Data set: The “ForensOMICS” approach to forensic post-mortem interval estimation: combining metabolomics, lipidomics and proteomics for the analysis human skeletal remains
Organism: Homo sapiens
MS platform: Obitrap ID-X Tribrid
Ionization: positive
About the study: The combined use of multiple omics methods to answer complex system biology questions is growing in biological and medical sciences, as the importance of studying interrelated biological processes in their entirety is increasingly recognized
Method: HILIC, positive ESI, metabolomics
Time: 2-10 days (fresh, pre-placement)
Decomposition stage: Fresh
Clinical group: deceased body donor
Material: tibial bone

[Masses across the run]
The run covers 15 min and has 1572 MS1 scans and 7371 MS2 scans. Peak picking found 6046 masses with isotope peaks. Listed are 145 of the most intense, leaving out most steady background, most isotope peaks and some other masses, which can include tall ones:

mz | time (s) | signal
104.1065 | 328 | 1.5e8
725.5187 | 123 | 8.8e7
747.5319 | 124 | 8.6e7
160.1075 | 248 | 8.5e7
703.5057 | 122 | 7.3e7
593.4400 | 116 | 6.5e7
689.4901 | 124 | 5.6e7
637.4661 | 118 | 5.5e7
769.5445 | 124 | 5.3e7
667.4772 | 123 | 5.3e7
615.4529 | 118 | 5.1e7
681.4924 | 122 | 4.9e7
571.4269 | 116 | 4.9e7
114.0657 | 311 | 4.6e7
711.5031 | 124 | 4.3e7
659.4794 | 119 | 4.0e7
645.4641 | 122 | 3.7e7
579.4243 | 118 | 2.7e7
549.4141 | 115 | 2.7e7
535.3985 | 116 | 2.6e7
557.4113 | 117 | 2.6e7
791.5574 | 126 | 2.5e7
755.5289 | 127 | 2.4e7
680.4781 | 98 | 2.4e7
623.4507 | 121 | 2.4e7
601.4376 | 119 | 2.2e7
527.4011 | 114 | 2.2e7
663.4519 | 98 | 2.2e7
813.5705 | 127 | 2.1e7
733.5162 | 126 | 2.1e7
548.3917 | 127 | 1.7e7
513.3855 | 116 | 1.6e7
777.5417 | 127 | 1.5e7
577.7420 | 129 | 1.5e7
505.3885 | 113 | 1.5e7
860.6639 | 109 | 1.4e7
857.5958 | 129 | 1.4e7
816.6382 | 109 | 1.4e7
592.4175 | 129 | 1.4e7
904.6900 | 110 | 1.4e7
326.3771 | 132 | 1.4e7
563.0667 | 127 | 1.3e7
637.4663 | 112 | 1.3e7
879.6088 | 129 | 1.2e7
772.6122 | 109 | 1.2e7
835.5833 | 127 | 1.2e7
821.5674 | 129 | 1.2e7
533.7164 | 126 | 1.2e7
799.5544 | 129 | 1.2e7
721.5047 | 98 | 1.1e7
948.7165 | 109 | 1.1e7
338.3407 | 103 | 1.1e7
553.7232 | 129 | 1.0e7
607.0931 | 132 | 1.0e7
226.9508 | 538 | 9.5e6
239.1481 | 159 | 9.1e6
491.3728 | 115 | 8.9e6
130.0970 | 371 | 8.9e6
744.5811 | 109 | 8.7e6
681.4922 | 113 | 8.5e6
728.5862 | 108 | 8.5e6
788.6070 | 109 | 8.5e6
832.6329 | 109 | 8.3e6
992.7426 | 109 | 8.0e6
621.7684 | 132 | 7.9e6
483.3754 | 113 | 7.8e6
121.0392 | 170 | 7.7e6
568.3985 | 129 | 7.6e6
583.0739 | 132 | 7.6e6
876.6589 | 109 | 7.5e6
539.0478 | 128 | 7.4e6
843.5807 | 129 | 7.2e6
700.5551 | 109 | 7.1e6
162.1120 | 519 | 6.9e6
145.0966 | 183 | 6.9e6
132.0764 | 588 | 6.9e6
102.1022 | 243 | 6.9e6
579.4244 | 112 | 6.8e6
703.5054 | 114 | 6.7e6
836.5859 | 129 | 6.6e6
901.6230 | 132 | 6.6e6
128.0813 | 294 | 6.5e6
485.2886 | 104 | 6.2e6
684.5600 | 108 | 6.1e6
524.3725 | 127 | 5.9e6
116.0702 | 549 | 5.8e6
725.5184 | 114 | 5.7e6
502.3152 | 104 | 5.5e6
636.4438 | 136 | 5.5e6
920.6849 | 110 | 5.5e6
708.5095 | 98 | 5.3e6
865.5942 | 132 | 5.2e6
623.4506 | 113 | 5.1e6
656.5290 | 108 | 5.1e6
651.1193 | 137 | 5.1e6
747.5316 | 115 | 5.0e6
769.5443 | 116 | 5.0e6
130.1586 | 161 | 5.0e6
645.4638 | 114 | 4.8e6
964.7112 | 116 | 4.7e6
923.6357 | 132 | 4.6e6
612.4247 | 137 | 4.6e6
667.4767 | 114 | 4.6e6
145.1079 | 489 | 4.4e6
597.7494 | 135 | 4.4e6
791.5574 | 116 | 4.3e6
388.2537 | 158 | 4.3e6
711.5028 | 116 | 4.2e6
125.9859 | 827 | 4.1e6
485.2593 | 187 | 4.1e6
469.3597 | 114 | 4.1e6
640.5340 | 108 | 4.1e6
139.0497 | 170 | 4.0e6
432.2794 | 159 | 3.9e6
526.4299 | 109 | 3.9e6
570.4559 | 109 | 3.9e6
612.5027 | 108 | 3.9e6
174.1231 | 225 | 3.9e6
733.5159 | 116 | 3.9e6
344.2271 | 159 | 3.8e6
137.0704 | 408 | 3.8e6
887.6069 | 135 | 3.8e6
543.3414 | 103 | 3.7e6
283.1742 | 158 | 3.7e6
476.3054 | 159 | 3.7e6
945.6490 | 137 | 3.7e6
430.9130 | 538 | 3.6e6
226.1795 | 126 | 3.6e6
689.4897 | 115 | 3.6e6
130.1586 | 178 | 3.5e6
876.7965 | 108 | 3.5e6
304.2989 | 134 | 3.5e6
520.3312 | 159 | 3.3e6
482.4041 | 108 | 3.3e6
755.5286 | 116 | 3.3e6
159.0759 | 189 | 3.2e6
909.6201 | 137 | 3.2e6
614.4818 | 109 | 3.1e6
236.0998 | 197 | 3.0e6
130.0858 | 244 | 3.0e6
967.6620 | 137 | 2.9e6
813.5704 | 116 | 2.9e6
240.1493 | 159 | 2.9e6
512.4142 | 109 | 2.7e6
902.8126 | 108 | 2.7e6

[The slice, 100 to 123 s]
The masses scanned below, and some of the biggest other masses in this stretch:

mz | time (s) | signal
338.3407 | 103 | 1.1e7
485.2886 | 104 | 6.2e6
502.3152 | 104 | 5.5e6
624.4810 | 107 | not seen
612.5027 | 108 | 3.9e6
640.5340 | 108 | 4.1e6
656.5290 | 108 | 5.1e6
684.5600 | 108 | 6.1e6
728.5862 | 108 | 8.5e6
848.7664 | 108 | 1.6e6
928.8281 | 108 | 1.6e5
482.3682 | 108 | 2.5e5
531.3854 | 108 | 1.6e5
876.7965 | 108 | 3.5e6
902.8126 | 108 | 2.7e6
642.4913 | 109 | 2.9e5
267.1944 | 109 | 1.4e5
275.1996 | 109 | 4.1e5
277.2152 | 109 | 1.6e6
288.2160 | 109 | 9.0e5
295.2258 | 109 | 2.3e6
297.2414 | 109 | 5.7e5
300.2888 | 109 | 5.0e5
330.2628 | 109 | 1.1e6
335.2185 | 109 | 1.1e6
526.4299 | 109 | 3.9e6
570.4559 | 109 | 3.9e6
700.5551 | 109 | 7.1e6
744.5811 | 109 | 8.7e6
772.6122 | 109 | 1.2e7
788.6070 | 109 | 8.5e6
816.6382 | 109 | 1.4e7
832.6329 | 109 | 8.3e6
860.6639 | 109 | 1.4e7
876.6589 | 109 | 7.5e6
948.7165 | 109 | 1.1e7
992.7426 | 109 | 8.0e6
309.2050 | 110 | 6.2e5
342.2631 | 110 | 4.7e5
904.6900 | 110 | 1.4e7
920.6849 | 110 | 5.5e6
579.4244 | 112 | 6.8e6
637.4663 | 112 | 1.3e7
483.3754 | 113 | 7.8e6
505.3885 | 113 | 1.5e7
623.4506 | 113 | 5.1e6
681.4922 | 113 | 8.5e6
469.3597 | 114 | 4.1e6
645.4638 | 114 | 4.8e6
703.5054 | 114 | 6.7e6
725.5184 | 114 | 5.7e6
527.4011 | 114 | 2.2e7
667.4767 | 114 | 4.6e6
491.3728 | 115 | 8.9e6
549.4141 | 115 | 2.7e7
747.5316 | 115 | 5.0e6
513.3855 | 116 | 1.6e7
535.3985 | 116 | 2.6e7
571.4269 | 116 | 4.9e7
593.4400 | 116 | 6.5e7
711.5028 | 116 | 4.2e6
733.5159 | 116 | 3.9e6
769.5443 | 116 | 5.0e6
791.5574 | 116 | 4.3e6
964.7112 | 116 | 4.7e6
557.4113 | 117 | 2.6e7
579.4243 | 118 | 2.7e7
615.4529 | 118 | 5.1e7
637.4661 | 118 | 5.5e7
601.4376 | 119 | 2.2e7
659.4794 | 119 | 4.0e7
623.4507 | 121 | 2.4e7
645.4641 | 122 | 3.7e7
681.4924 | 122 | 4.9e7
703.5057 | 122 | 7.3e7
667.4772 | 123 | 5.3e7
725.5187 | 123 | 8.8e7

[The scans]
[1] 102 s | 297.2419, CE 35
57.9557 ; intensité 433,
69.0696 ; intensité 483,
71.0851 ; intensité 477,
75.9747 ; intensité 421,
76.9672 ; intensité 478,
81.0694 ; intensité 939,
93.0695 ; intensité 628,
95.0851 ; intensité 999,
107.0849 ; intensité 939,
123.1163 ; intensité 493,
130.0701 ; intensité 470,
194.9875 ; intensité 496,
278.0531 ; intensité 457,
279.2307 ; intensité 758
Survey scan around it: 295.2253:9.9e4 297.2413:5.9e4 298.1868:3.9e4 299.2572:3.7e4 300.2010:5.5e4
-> Ion formula C18H33O3+; adduct and structure open. Confidence 0.99.
Peak assignments:
  69.0696 C5H9+
  71.0851 C5H11+
  81.0694 C6H9+
  93.0695 C7H9+
  95.0851 C7H11+
  107.0849 C8H11+ (loss of C10H22O3)
  123.1163 C9H15+ (loss of C9H18O3)
  279.2307 C18H31O2+ (loss of H2O)

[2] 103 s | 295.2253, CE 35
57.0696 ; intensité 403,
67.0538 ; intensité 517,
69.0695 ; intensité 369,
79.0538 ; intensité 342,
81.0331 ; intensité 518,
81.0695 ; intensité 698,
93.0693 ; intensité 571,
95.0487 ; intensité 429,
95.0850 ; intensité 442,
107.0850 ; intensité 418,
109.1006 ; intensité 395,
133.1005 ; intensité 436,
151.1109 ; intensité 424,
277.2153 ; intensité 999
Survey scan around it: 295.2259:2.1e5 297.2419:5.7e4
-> Ion formula C18H31O3+; adduct and structure open. Confidence 1.00.
Peak assignments:
  57.0696 C4H9+
  67.0538 C5H7+
  69.0695 C5H9+
  79.0538 C6H7+
  81.0331 C5H5O+
  81.0695 C6H9+
  93.0693 C7H9+
  95.0487 C6H7O+
  95.0850 C7H11+
  107.0850 C8H11+ (loss of C10H20O3)
  109.1006 C8H13+ (loss of C10H18O3)
  133.1005 C10H13+ (loss of C8H18O3)
  151.1109 C10H15O+ (loss of C8H16O2)
  277.2153 C18H29O2+ (loss of H2O)

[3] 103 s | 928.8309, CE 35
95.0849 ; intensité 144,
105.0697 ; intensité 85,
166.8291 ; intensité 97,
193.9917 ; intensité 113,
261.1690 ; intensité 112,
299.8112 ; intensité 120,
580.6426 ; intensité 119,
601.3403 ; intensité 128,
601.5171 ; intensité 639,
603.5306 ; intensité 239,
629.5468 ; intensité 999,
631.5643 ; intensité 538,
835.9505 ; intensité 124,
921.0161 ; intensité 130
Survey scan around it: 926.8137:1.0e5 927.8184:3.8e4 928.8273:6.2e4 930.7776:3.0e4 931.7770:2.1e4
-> Level 3: TG 56:4 | C59H106O6 | [M+NH4]+. Only the total of carbons and double bonds is known.
Peak assignments:
  95.0849 C7H11+
  105.0697 C8H9+
  261.1690 C13H25O5+
  601.5171 C39H69O4+
  603.5306 C39H71O4+
  629.5468 C41H73O4+
  631.5643 C41H75O4+

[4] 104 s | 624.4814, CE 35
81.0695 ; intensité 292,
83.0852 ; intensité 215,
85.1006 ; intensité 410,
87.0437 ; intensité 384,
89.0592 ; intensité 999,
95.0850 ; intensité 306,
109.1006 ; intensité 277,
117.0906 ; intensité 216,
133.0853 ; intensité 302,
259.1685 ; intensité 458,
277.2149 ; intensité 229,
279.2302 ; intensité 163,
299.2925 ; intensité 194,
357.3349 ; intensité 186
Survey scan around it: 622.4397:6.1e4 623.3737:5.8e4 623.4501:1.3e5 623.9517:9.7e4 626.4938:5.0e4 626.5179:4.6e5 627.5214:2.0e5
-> Ion C36H66NO7+, likely [M+NH4]+ of C36H62O7; structure open. A better scan would help confirm this. Confidence 0.87.
Peak assignments:
  81.0695 C6H9+
  83.0852 C6H11+
  85.1006 C6H13+
  87.0437 C4H7O2+
  95.0850 C7H11+
  109.1006 C8H13+
  117.0906 C6H13O2+
  259.1685 C17H23O2+
  277.2149 C18H29O2+
  279.2302 C18H31O2+
  299.2925 C19H39O2+
  357.3349 C22H45O3+

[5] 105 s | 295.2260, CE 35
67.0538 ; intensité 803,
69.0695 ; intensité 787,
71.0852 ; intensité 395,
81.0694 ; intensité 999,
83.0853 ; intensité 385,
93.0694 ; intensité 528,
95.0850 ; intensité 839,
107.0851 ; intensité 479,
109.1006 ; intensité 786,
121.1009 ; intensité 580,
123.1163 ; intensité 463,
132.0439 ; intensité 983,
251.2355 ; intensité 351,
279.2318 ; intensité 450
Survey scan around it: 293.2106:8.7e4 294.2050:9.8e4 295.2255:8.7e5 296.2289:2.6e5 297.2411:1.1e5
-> Ion formula C18H31O3+; adduct and structure open. Confidence 1.00.
Peak assignments:
  67.0538 C5H7+
  69.0695 C5H9+
  71.0852 C5H11+
  81.0694 C6H9+
  83.0853 C6H11+
  93.0694 C7H9+
  95.0850 C7H11+
  107.0851 C8H11+ (loss of C10H20O3)
  109.1006 C8H13+ (loss of C10H18O3)
  121.1009 C9H13+ (loss of C9H18O3)
  123.1163 C9H15+ (loss of C9H16O3)
  251.2355 C17H31O+ (loss of CO2)

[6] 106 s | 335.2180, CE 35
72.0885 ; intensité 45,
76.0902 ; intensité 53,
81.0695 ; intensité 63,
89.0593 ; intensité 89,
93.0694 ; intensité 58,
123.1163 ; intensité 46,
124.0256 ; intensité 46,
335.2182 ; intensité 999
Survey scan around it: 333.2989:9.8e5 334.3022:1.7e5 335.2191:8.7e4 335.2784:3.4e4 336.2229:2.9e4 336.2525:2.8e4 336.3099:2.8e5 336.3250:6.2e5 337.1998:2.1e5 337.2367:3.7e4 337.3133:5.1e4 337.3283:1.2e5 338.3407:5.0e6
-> Ion C18H32NaO4+, likely [M+Na]+ of C18H32O4; structure open. This ion alone may not settle the call. Confidence 0.92.
Peak assignments:
  81.0695 C6H9+
  93.0694 C7H9+
  123.1163 C9H15+
  335.2182 precursor

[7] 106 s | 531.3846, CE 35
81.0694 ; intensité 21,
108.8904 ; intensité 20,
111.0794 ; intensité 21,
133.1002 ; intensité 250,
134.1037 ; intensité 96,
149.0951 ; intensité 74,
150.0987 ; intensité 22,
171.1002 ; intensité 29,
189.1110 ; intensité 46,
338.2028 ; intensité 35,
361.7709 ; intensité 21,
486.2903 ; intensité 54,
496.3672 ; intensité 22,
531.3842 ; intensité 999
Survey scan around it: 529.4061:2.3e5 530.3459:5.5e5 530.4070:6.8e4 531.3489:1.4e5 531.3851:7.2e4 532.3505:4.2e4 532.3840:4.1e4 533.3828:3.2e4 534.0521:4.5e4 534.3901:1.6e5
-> Unknown. The spectrum may be mixed.

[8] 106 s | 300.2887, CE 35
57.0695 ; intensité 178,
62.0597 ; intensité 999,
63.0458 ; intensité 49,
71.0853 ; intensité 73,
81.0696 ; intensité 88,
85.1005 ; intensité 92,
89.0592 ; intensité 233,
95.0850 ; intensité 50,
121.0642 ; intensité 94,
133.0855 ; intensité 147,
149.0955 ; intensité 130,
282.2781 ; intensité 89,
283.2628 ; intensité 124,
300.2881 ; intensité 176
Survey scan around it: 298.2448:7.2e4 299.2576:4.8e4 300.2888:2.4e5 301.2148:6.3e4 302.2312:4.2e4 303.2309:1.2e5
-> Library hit: Palmitoylethanolamide; C18H37NO2; [M+H]+; C(CCC)CCCCCCCCCCCC(=O)NCCO. The spectrum does not place double bonds or branches. Class: Carboximidic acids and derivatives.
Peak assignments:
  57.0695 C4H9+
  62.0597 C2H8NO+
  71.0853 C5H11+
  81.0696 C6H9+
  85.1005 C6H13+
  95.0850 C7H11+
  282.2781 C18H36NO+ (loss of H2O)
  283.2628 C18H35O2+ (loss of NH3)
  300.2881 precursor

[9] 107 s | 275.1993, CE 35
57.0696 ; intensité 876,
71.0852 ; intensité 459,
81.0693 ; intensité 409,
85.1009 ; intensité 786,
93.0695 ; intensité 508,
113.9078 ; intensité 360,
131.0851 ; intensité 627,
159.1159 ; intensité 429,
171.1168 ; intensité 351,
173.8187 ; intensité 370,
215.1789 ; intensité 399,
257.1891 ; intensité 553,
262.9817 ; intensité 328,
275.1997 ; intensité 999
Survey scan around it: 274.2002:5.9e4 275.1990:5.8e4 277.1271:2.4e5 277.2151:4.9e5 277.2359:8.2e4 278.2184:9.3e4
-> Ion formula C18H27O2+; adduct and structure open. Confidence 0.99.
Peak assignments:
  57.0696 C4H9+
  71.0852 C5H11+
  81.0693 C6H9+ (loss of C12H18O2)
  85.1009 C6H13+ (loss of C12H14O2)
  93.0695 C7H9+ (loss of C11H18O2)
  131.0851 C10H11+ (loss of C8H16O2)
  159.1159 C12H15+ (loss of C6H12O2)
  171.1168 C13H15+ (loss of C5H12O2)
  215.1789 C16H23+ (loss of C2H4O2)
  257.1891 C18H25O+ (loss of H2O)
  275.1997 precursor

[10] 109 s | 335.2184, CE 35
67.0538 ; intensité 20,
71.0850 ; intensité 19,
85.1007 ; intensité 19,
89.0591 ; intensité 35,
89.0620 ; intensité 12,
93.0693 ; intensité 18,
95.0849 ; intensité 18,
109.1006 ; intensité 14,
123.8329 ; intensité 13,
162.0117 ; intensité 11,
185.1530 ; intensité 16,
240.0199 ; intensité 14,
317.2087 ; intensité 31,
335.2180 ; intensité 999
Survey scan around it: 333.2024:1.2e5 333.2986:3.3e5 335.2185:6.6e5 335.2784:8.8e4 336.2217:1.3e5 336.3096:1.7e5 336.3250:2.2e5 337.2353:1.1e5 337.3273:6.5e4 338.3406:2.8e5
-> Best ion formula, uncertain: C18H32NaO4+. Confidence 0.76.
Peak assignments:
  67.0538 C5H7+
  71.0850 C5H11+
  85.1007 C6H13+
  93.0693 C7H9+
  95.0849 C7H11+
  109.1006 C8H13+
  185.1530 C11H21O2+ (loss of C7H11NaO2)
  335.2180 precursor

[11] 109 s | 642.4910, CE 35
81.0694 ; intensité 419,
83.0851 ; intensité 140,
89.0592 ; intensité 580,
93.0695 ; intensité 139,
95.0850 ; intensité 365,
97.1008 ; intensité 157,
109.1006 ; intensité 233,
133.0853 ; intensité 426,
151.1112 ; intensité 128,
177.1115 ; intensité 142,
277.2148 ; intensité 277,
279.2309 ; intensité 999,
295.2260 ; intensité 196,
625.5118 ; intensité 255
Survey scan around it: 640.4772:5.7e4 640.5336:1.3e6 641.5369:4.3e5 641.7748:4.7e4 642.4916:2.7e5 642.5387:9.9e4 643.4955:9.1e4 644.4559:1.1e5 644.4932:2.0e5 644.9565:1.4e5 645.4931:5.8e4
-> Appears at about the same time as scan 6, and together they fit one molecule, C18H32O4, as [M+Na]+ there and [2M+NH4]+ here. So this ion is probably C36H68NO8+.
Peak assignments:
  81.0694 C6H9+
  83.0851 C6H11+
  93.0695 C7H9+
  95.0850 C7H11+
  97.1008 C7H13+
  109.1006 C8H13+
  151.1112 C10H15O+
  277.2148 C18H29O2+
  279.2309 C18H31O2+
  295.2260 C18H31O3+

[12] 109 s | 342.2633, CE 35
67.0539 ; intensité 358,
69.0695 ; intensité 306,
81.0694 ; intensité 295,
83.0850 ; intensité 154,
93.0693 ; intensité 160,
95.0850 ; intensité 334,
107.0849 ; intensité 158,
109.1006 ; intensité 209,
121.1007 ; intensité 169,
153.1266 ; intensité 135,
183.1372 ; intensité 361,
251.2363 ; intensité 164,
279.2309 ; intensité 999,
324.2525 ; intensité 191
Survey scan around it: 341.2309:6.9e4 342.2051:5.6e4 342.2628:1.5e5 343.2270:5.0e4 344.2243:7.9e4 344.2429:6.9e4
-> Ion formula C19H36NO4+; adduct and structure open. Confidence 0.99.
Peak assignments:
  67.0539 C5H7+
  69.0695 C5H9+
  81.0694 C6H9+
  83.0850 C6H11+
  93.0693 C7H9+
  95.0850 C7H11+
  107.0849 C8H11+
  109.1006 C8H13+
  121.1007 C9H13+
  153.1266 C10H17O+ (loss of C9H19NO3)
  183.1372 C11H19O2+ (loss of C8H17NO2)
  251.2363 C17H31O+ (loss of C2H5NO3)
  279.2309 C18H31O2+ (loss of CH5NO2)
  324.2525 C19H34NO3+ (loss of H2O)

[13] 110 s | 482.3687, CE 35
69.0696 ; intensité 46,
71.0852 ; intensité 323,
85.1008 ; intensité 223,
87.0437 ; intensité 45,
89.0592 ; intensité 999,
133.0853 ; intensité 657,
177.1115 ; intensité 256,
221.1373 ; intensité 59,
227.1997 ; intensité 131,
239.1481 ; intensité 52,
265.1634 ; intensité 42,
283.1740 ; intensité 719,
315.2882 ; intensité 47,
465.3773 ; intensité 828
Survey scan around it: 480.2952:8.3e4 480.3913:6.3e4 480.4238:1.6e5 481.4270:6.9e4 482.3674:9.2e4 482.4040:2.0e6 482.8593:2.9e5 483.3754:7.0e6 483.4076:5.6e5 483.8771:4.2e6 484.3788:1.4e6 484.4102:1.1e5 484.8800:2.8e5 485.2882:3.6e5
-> Not annotated. The spectrum may be mixed.

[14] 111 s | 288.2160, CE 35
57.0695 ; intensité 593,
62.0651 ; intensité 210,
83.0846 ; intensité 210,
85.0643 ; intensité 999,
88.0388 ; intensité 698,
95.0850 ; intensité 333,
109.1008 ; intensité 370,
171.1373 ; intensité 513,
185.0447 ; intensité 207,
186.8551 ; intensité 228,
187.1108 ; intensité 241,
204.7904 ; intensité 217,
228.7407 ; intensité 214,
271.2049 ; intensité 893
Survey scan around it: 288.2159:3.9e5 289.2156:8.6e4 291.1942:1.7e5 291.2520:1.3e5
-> Ion formula C15H30NO4+; adduct and structure open. Confidence 0.96.
Peak assignments:
  57.0695 C4H9+
  83.0846 C6H11+
  85.0643 C5H9O+
  88.0388 C3H6NO2+
  95.0850 C7H11+ (loss of C8H19NO4)
  109.1008 C8H13+ (loss of C7H17NO4)
  171.1373 C10H19O2+ (loss of C5H11NO2)

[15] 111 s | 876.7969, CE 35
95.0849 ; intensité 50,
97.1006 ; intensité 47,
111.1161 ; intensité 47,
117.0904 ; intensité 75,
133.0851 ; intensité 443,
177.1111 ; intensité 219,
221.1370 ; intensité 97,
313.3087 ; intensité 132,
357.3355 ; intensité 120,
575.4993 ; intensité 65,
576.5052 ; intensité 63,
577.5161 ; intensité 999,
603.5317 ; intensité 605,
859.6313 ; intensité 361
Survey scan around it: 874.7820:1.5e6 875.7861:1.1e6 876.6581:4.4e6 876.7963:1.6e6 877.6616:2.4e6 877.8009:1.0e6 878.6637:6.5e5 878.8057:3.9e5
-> Ion C55H106NO6+, likely [M+NH4]+ of C55H102O6; structure open. Confidence 0.88. Likely class: Glycerolipids. A better scan would help confirm this. The spectrum may be mixed.
Peak assignments:
  95.0849 C7H11+
  97.1006 C7H13+
  111.1161 C8H15+
  117.0904 C6H13O2+
  313.3087 C20H41O2+
  357.3355 C22H45O3+
  575.4993 C37H67O4+
  577.5161 C37H69O4+
  603.5317 C39H71O4+

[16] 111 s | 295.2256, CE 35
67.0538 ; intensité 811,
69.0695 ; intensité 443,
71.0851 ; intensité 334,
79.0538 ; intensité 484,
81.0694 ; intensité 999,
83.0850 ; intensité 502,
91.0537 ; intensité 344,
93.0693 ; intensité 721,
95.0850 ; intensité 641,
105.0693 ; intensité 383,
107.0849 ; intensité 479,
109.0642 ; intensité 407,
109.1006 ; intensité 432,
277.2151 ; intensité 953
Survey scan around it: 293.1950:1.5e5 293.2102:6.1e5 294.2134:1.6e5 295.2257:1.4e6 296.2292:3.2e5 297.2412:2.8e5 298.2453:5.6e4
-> Ion formula C18H31O3+; adduct and structure open. Confidence 1.00.
Peak assignments:
  67.0538 C5H7+
  69.0695 C5H9+
  71.0851 C5H11+
  79.0538 C6H7+
  81.0694 C6H9+
  83.0850 C6H11+
  91.0537 C7H7+
  93.0693 C7H9+
  95.0850 C7H11+
  105.0693 C8H9+ (loss of C10H22O3)
  107.0849 C8H11+ (loss of C10H20O3)
  109.0642 C7H9O+ (loss of C11H22O2)
  109.1006 C8H13+ (loss of C10H18O3)
  277.2151 C18H29O2+ (loss of H2O)

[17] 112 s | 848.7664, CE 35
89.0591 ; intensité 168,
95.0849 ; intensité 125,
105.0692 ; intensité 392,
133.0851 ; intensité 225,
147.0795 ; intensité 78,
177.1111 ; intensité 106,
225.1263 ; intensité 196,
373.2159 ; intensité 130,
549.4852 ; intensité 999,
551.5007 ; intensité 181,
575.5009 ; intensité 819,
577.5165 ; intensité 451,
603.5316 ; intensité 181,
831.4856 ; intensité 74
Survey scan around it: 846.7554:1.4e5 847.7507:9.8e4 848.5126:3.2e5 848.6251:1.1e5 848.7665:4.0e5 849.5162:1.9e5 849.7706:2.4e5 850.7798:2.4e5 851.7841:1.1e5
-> Best ion formula, uncertain: C53H102NO6+.
Peak assignments:
  95.0849 C7H11+
  105.0692 C8H9+
  147.0795 C10H11O+
  225.1263 C16H17O+
  549.4852 C35H65O4+
  551.5007 C35H67O4+
  575.5009 C37H67O4+
  577.5165 C37H69O4+
  603.5316 C39H71O4+

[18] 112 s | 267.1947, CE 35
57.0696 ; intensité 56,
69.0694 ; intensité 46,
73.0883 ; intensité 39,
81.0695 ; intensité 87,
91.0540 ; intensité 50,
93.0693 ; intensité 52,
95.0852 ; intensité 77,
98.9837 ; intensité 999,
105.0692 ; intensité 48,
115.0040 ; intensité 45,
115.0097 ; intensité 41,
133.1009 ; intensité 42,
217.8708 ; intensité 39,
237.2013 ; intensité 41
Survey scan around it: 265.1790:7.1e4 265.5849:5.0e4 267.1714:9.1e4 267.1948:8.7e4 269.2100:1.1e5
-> Ion formula C16H27O3+; adduct and structure open. A better scan would help confirm this. Much of the strong signal is not assigned to this ion. The spectrum may be mixed.

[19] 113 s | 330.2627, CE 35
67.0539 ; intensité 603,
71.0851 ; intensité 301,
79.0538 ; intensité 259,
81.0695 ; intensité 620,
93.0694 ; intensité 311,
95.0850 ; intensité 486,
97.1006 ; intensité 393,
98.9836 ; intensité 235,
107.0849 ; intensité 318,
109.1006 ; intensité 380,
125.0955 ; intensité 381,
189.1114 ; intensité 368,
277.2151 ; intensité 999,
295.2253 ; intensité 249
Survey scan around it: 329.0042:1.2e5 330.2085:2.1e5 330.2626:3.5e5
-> Appears at about the same time as scan 6, and the two masses fit one molecule, C18H32O4, as [M+Na]+ there and [M+NH4]+ here. The ion is then C18H36NO4+.
Peak assignments:
  67.0539 C5H7+
  71.0851 C5H11+
  79.0538 C6H7+
  81.0695 C6H9+
  93.0694 C7H9+
  95.0850 C7H11+
  97.1006 C7H13+
  107.0849 C8H11+
  109.1006 C8H13+
  125.0955 C8H13O+
  189.1114 C9H17O4+ (loss of C9H19N)
  277.2151 C18H29O2+ (loss of 2 H2O + NH3)
  295.2253 C18H31O3+ (loss of H2O + NH3)

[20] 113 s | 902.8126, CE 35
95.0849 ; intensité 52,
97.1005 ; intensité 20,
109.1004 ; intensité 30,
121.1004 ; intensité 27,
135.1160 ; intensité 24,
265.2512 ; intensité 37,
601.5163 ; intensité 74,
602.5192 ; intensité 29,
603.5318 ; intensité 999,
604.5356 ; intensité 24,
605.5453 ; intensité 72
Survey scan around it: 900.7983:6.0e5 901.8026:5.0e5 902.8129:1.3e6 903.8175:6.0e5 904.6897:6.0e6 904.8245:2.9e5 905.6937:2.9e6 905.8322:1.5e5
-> Lipid: TG 54:3 (C57H104O6, [M+NH4]+).
Peak assignments:
  95.0849 C7H11+
  601.5163 C39H69O4+
  603.5318 C39H71O4+
  605.5453 C39H73O4+

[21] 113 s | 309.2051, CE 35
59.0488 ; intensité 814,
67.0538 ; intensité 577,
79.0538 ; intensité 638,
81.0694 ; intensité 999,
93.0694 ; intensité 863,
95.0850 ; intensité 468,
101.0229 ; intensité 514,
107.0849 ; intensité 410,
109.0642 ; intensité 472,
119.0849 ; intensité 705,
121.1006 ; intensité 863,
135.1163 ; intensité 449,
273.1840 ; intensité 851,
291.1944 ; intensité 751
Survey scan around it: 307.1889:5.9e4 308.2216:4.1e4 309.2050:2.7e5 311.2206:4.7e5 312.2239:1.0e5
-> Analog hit: FA 18:3;O | [M+H]+ | delta +13.9793 | +O -H2. 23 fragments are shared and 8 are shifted. Likely C18H28O4, observed as [M+H]+. The link is tentative.
Peak assignments:
  67.0538 C5H7+
  79.0538 C6H7+
  81.0694 C6H9+
  93.0694 C7H9+
  95.0850 C7H11+
  107.0849 C8H11+
  109.0642 C7H9O+
  119.0849 C9H11+ (loss of C9H18O4)
  121.1006 C9H13+ (loss of C9H16O4)
  135.1163 C10H15+ (loss of C8H14O4)
  273.1840 C18H25O2+ (loss of 2 H2O)
  291.1944 C18H27O3+ (loss of H2O)

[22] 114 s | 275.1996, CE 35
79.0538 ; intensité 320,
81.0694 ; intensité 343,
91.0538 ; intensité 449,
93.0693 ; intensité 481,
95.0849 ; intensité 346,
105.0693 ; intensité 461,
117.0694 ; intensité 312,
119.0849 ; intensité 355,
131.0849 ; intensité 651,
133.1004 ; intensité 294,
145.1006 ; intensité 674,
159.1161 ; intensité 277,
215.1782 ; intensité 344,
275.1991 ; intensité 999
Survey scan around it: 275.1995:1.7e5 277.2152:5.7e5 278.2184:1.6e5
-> Ion formula C18H27O2+; adduct and structure open. Confidence 1.00.
Peak assignments:
  79.0538 C6H7+ (loss of C12H20O2)
  81.0694 C6H9+ (loss of C12H18O2)
  91.0538 C7H7+ (loss of C11H20O2)
  93.0693 C7H9+ (loss of C11H18O2)
  95.0849 C7H11+ (loss of C11H16O2)
  105.0693 C8H9+ (loss of C10H18O2)
  117.0694 C9H9+ (loss of C9H18O2)
  119.0849 C9H11+ (loss of C9H16O2)
  131.0849 C10H11+ (loss of C8H16O2)
  133.1004 C10H13+ (loss of C8H14O2)
  145.1006 C11H13+ (loss of C7H14O2)
  159.1161 C12H15+ (loss of C6H12O2)
  215.1782 C16H23+ (loss of C2H4O2)
  275.1991 precursor

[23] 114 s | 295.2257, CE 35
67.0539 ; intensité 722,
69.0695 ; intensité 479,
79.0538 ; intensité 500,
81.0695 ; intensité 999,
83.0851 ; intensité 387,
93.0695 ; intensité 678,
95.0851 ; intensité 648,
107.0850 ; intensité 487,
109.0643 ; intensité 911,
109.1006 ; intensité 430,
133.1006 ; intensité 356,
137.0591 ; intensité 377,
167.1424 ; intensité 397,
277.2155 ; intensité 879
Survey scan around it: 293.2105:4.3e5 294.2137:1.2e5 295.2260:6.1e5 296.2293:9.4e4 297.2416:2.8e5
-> Ion formula C18H31O3+; adduct and structure open. Confidence 1.00.
Peak assignments:
  67.0539 C5H7+
  69.0695 C5H9+
  79.0538 C6H7+
  81.0695 C6H9+
  83.0851 C6H11+
  93.0695 C7H9+
  95.0851 C7H11+
  107.0850 C8H11+ (loss of C10H20O3)
  109.0643 C7H9O+ (loss of C11H22O2)
  109.1006 C8H13+ (loss of C10H18O3)
  133.1006 C10H13+ (loss of C8H18O3)
  137.0591 C8H9O2+ (loss of C10H22O)
  167.1424 C11H19O+ (loss of C7H12O2)
  277.2155 C18H29O2+ (loss of H2O)

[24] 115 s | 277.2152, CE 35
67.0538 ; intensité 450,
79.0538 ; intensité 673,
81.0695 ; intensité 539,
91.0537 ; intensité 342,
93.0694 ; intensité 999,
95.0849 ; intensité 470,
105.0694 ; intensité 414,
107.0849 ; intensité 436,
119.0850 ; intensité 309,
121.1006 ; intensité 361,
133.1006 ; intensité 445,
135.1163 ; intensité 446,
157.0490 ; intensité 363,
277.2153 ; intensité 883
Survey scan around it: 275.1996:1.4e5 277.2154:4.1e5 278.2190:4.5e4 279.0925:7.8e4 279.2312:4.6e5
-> Elutes with scan 2, whose fragments include this mass, so it may be a piece broken off in the ion source. Going by this scan only: Ion formula C18H29O2+; adduct and structure open. Possibly formed in the source. Confidence 1.00.
Peak assignments:
  67.0538 C5H7+
  79.0538 C6H7+ (loss of C12H22O2)
  81.0695 C6H9+ (loss of C12H20O2)
  91.0537 C7H7+ (loss of C11H22O2)
  93.0694 C7H9+ (loss of C11H20O2)
  95.0849 C7H11+ (loss of C11H18O2)
  105.0694 C8H9+ (loss of C10H20O2)
  107.0849 C8H11+ (loss of C10H18O2)
  119.0850 C9H11+ (loss of C9H18O2)
  121.1006 C9H13+ (loss of C9H16O2)
  133.1006 C10H13+ (loss of C8H16O2)
  135.1163 C10H15+ (loss of C8H14O2)
  277.2153 precursor

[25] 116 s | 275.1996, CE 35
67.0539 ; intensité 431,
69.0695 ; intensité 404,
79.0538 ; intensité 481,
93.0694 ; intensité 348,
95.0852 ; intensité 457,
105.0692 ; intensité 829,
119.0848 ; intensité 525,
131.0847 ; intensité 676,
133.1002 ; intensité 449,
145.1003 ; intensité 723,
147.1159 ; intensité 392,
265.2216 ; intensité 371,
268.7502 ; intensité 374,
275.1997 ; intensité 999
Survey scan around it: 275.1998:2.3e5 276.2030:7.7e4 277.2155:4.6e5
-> Ion formula C18H27O2+; adduct and structure open. Confidence 1.00.
Peak assignments:
  67.0539 C5H7+
  69.0695 C5H9+
  79.0538 C6H7+ (loss of C12H20O2)
  93.0694 C7H9+ (loss of C11H18O2)
  95.0852 C7H11+ (loss of C11H16O2)
  105.0692 C8H9+ (loss of C10H18O2)
  119.0848 C9H11+ (loss of C9H16O2)
  131.0847 C10H11+ (loss of C8H16O2)
  133.1002 C10H13+ (loss of C8H14O2)
  145.1003 C11H13+ (loss of C7H14O2)
  147.1159 C11H15+ (loss of C7H12O2)
  275.1997 precursor

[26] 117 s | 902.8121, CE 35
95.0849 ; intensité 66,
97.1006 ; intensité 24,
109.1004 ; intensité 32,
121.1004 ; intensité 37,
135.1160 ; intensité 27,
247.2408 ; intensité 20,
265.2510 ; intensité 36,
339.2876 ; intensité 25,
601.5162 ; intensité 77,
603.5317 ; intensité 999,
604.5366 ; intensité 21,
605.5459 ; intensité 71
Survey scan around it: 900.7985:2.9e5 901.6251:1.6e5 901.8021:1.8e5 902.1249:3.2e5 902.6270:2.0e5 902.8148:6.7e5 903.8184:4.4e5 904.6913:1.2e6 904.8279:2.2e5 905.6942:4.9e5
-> triacylglycerol; TG 54:3; C57H104O6; [M+NH4]+.
Peak assignments:
  95.0849 C7H11+
  601.5162 C39H69O4+
  603.5317 C39H71O4+
  605.5459 C39H73O4+

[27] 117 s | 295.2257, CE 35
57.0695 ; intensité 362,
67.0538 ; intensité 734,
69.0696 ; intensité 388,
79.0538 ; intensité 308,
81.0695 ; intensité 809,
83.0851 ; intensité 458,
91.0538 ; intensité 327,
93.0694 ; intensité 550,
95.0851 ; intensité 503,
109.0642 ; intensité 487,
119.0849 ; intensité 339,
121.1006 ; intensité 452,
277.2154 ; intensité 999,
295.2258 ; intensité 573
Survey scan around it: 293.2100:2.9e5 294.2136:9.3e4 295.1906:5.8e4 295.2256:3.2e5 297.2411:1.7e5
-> Ion formula C18H31O3+; adduct and structure open. Confidence 1.00. Likely class: Fatty Acyls.
Peak assignments:
  57.0695 C4H9+
  67.0538 C5H7+
  69.0696 C5H9+
  79.0538 C6H7+
  81.0695 C6H9+
  83.0851 C6H11+
  91.0538 C7H7+
  93.0694 C7H9+
  95.0851 C7H11+
  109.0642 C7H9O+ (loss of C11H22O2)
  119.0849 C9H11+ (loss of C9H20O3)
  121.1006 C9H13+ (loss of C9H18O3)
  277.2154 C18H29O2+ (loss of H2O)
  295.2258 precursor

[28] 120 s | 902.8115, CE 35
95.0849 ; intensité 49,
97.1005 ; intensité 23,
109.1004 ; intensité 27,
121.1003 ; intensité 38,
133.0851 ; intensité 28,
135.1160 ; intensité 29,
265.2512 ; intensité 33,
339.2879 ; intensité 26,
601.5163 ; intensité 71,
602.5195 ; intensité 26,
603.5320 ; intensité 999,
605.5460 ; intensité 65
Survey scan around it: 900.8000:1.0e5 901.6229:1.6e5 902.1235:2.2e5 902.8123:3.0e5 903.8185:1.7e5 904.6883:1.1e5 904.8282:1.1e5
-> [M+NH4]+ of TG 54:3, C57H104O6 (rule-based lipid annotation).
Peak assignments:
  95.0849 C7H11+
  601.5163 C39H69O4+
  603.5320 C39H71O4+
  605.5460 C39H73O4+

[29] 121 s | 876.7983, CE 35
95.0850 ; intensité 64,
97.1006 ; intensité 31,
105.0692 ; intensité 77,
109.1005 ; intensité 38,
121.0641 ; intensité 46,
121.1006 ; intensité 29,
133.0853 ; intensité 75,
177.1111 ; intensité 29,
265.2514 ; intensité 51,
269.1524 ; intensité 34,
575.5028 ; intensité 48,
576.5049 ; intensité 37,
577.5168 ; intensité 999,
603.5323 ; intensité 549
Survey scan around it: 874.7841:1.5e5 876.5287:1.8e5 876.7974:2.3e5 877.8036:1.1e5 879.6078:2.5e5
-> triacylglycerol; TG 52:2; C55H102O6; [M+NH4]+. Only the total of carbons and double bonds is known.
Peak assignments:
  95.0850 C7H11+
  105.0692 C8H9+
  121.0641 C8H9O+
  265.2514 C18H33O+
  577.5168 C37H69O4+
  603.5323 C39H71O4+

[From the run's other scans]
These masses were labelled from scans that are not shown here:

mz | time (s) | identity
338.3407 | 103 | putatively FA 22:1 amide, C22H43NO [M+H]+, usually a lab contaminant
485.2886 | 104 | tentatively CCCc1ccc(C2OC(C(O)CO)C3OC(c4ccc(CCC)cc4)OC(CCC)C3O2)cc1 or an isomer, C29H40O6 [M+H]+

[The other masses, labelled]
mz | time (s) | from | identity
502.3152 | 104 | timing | probably [M+NH4]+ of the molecule that gives 485.2886 (C29H40O6)
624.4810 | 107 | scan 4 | probably C36H62O7 [M+NH4]+ (not in the survey scan, so doubtful)
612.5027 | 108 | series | probably a PEG-type polymer or detergent, in a series 44.026 Da apart in neutral mass
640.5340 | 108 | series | probably a PEG-type polymer or detergent, in a series 44.026 Da apart in neutral mass
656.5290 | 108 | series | probably a PEG-type polymer or detergent, in a series 44.026 Da apart in neutral mass
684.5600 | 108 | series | probably a PEG-type polymer or detergent, in a series 44.026 Da apart in neutral mass
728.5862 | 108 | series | probably a PEG-type polymer or detergent, in a series 44.026 Da apart in neutral mass
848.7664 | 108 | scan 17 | tentatively C53H102NO6+
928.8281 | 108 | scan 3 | TG 56:4, C59H106O6 [M+NH4]+
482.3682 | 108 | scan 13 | no label
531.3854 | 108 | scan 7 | no label
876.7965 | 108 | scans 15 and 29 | TG 52:2, C55H102O6 [M+NH4]+
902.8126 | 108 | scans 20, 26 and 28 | TG 54:3, C57H104O6 [M+NH4]+
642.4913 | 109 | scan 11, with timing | probably [2M+NH4]+ of the molecule that gives 335.2185 (C18H32O4)
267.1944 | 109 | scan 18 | probably C16H27O3+ (the spectrum may be mixed)
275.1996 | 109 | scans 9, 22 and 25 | C18H27O2+
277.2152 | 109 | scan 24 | C18H29O2+
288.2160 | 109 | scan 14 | C15H30NO4+
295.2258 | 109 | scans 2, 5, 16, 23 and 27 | C18H31O3+
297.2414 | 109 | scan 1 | C18H33O3+
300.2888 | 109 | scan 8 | putatively Palmitoylethanolamide or an isomer, C18H37NO2 [M+H]+
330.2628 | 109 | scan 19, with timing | probably [M+NH4]+ of the molecule that gives 335.2185 (C18H32O4)
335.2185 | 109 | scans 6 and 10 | probably C18H32O4 [M+Na]+
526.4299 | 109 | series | probably a PEG-type polymer or detergent, in a series 44.026 Da apart in neutral mass
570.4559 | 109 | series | probably a PEG-type polymer or detergent, in a series 44.026 Da apart in neutral mass
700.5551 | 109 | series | probably a PEG-type polymer or detergent, in a series 44.026 Da apart in neutral mass
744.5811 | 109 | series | probably a PEG-type polymer or detergent, in a series 44.026 Da apart in neutral mass
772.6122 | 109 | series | probably a PEG-type polymer or detergent, in a series 44.026 Da apart in neutral mass
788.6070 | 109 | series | probably a PEG-type polymer or detergent, in a series 44.026 Da apart in neutral mass
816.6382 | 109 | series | probably a PEG-type polymer or detergent, in a series 44.026 Da apart in neutral mass
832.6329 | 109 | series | probably a PEG-type polymer or detergent, in a series 44.026 Da apart in neutral mass
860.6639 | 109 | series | probably a PEG-type polymer or detergent, in a series 44.026 Da apart in neutral mass
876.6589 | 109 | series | probably a PEG-type polymer or detergent, in a series 44.026 Da apart in neutral mass
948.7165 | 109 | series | probably a PEG-type polymer or detergent, in a series 44.026 Da apart in neutral mass
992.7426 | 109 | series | probably a PEG-type polymer or detergent, in a series 44.026 Da apart in neutral mass
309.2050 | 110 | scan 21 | probably C18H28O4 [M+H]+
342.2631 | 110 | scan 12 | C19H36NO4+
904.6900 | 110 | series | probably a PEG-type polymer or detergent, in a series 44.026 Da apart in neutral mass
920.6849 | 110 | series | probably a PEG-type polymer or detergent, in a series 44.026 Da apart in neutral mass
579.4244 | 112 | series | probably a PEG-type polymer or detergent, in a series 44.026 Da apart in neutral mass
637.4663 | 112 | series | probably a PEG-type polymer or detergent, in a series 44.026 Da apart in neutral mass
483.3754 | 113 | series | probably a PEG-type polymer or detergent, in a series 44.026 Da apart in neutral mass
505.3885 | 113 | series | probably a PEG-type polymer or detergent, in a series 44.026 Da apart in neutral mass
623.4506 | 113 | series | probably a PEG-type polymer or detergent, in a series 44.026 Da apart in neutral mass
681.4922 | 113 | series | probably a PEG-type polymer or detergent, in a series 44.026 Da apart in neutral mass
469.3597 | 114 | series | probably a PEG-type polymer or detergent, in a series 44.026 Da apart in neutral mass
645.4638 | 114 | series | probably a PEG-type polymer or detergent, in a series 44.026 Da apart in neutral mass
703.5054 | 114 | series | probably a PEG-type polymer or detergent, in a series 44.026 Da apart in neutral mass
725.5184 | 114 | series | probably a PEG-type polymer or detergent, in a series 44.026 Da apart in neutral mass
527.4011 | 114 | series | probably a PEG-type polymer or detergent, in a series 44.026 Da apart in neutral mass
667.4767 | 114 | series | probably a PEG-type polymer or detergent, in a series 44.026 Da apart in neutral mass
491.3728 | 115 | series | probably a PEG-type polymer or detergent, in a series 44.026 Da apart in neutral mass
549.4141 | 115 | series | probably a PEG-type polymer or detergent, in a series 44.026 Da apart in neutral mass
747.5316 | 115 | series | probably a PEG-type polymer or detergent, in a series 44.026 Da apart in neutral mass
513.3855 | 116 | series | probably a PEG-type polymer or detergent, in a series 44.026 Da apart in neutral mass
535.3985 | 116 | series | probably a PEG-type polymer or detergent, in a series 44.026 Da apart in neutral mass
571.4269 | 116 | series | probably a PEG-type polymer or detergent, in a series 44.026 Da apart in neutral mass
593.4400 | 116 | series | probably a PEG-type polymer or detergent, in a series 44.026 Da apart in neutral mass
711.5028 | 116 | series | probably a PEG-type polymer or detergent, in a series 44.026 Da apart in neutral mass
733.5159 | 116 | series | probably a PEG-type polymer or detergent, in a series 44.026 Da apart in neutral mass
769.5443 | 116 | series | probably a PEG-type polymer or detergent, in a series 44.026 Da apart in neutral mass
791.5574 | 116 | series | probably a PEG-type polymer or detergent, in a series 44.026 Da apart in neutral mass
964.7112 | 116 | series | probably a PEG-type polymer or detergent, in a series 44.026 Da apart in neutral mass
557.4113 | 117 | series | probably a PEG-type polymer or detergent, in a series 44.026 Da apart in neutral mass
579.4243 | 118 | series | probably a PEG-type polymer or detergent, in a series 44.026 Da apart in neutral mass
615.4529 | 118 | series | probably a PEG-type polymer or detergent, in a series 44.026 Da apart in neutral mass
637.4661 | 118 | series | probably a PEG-type polymer or detergent, in a series 44.026 Da apart in neutral mass
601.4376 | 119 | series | probably a PEG-type polymer or detergent, in a series 44.026 Da apart in neutral mass
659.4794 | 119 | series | probably a PEG-type polymer or detergent, in a series 44.026 Da apart in neutral mass
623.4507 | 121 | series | probably a PEG-type polymer or detergent, in a series 44.026 Da apart in neutral mass
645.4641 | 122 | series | probably a PEG-type polymer or detergent, in a series 44.026 Da apart in neutral mass
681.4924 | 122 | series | probably a PEG-type polymer or detergent, in a series 44.026 Da apart in neutral mass
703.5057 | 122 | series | probably a PEG-type polymer or detergent, in a series 44.026 Da apart in neutral mass
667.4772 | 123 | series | probably a PEG-type polymer or detergent, in a series 44.026 Da apart in neutral mass
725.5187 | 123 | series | probably a PEG-type polymer or detergent, in a series 44.026 Da apart in neutral mass

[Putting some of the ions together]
- At 104 s, 2 masses probably come from one molecule, tentatively CCCc1ccc(C2OC(C(O)CO)C3OC(c4ccc(CCC)cc4)OC(CCC)C3O2)cc1 or an isomer (C29H40O6): 485.2886 [M+H]+ and 502.3152 [M+NH4]+.
- At 109 s, 3 masses probably come from one molecule, C18H32O4: 335.2185 [M+Na]+, 330.2628 [M+NH4]+ and 642.4913 [2M+NH4]+.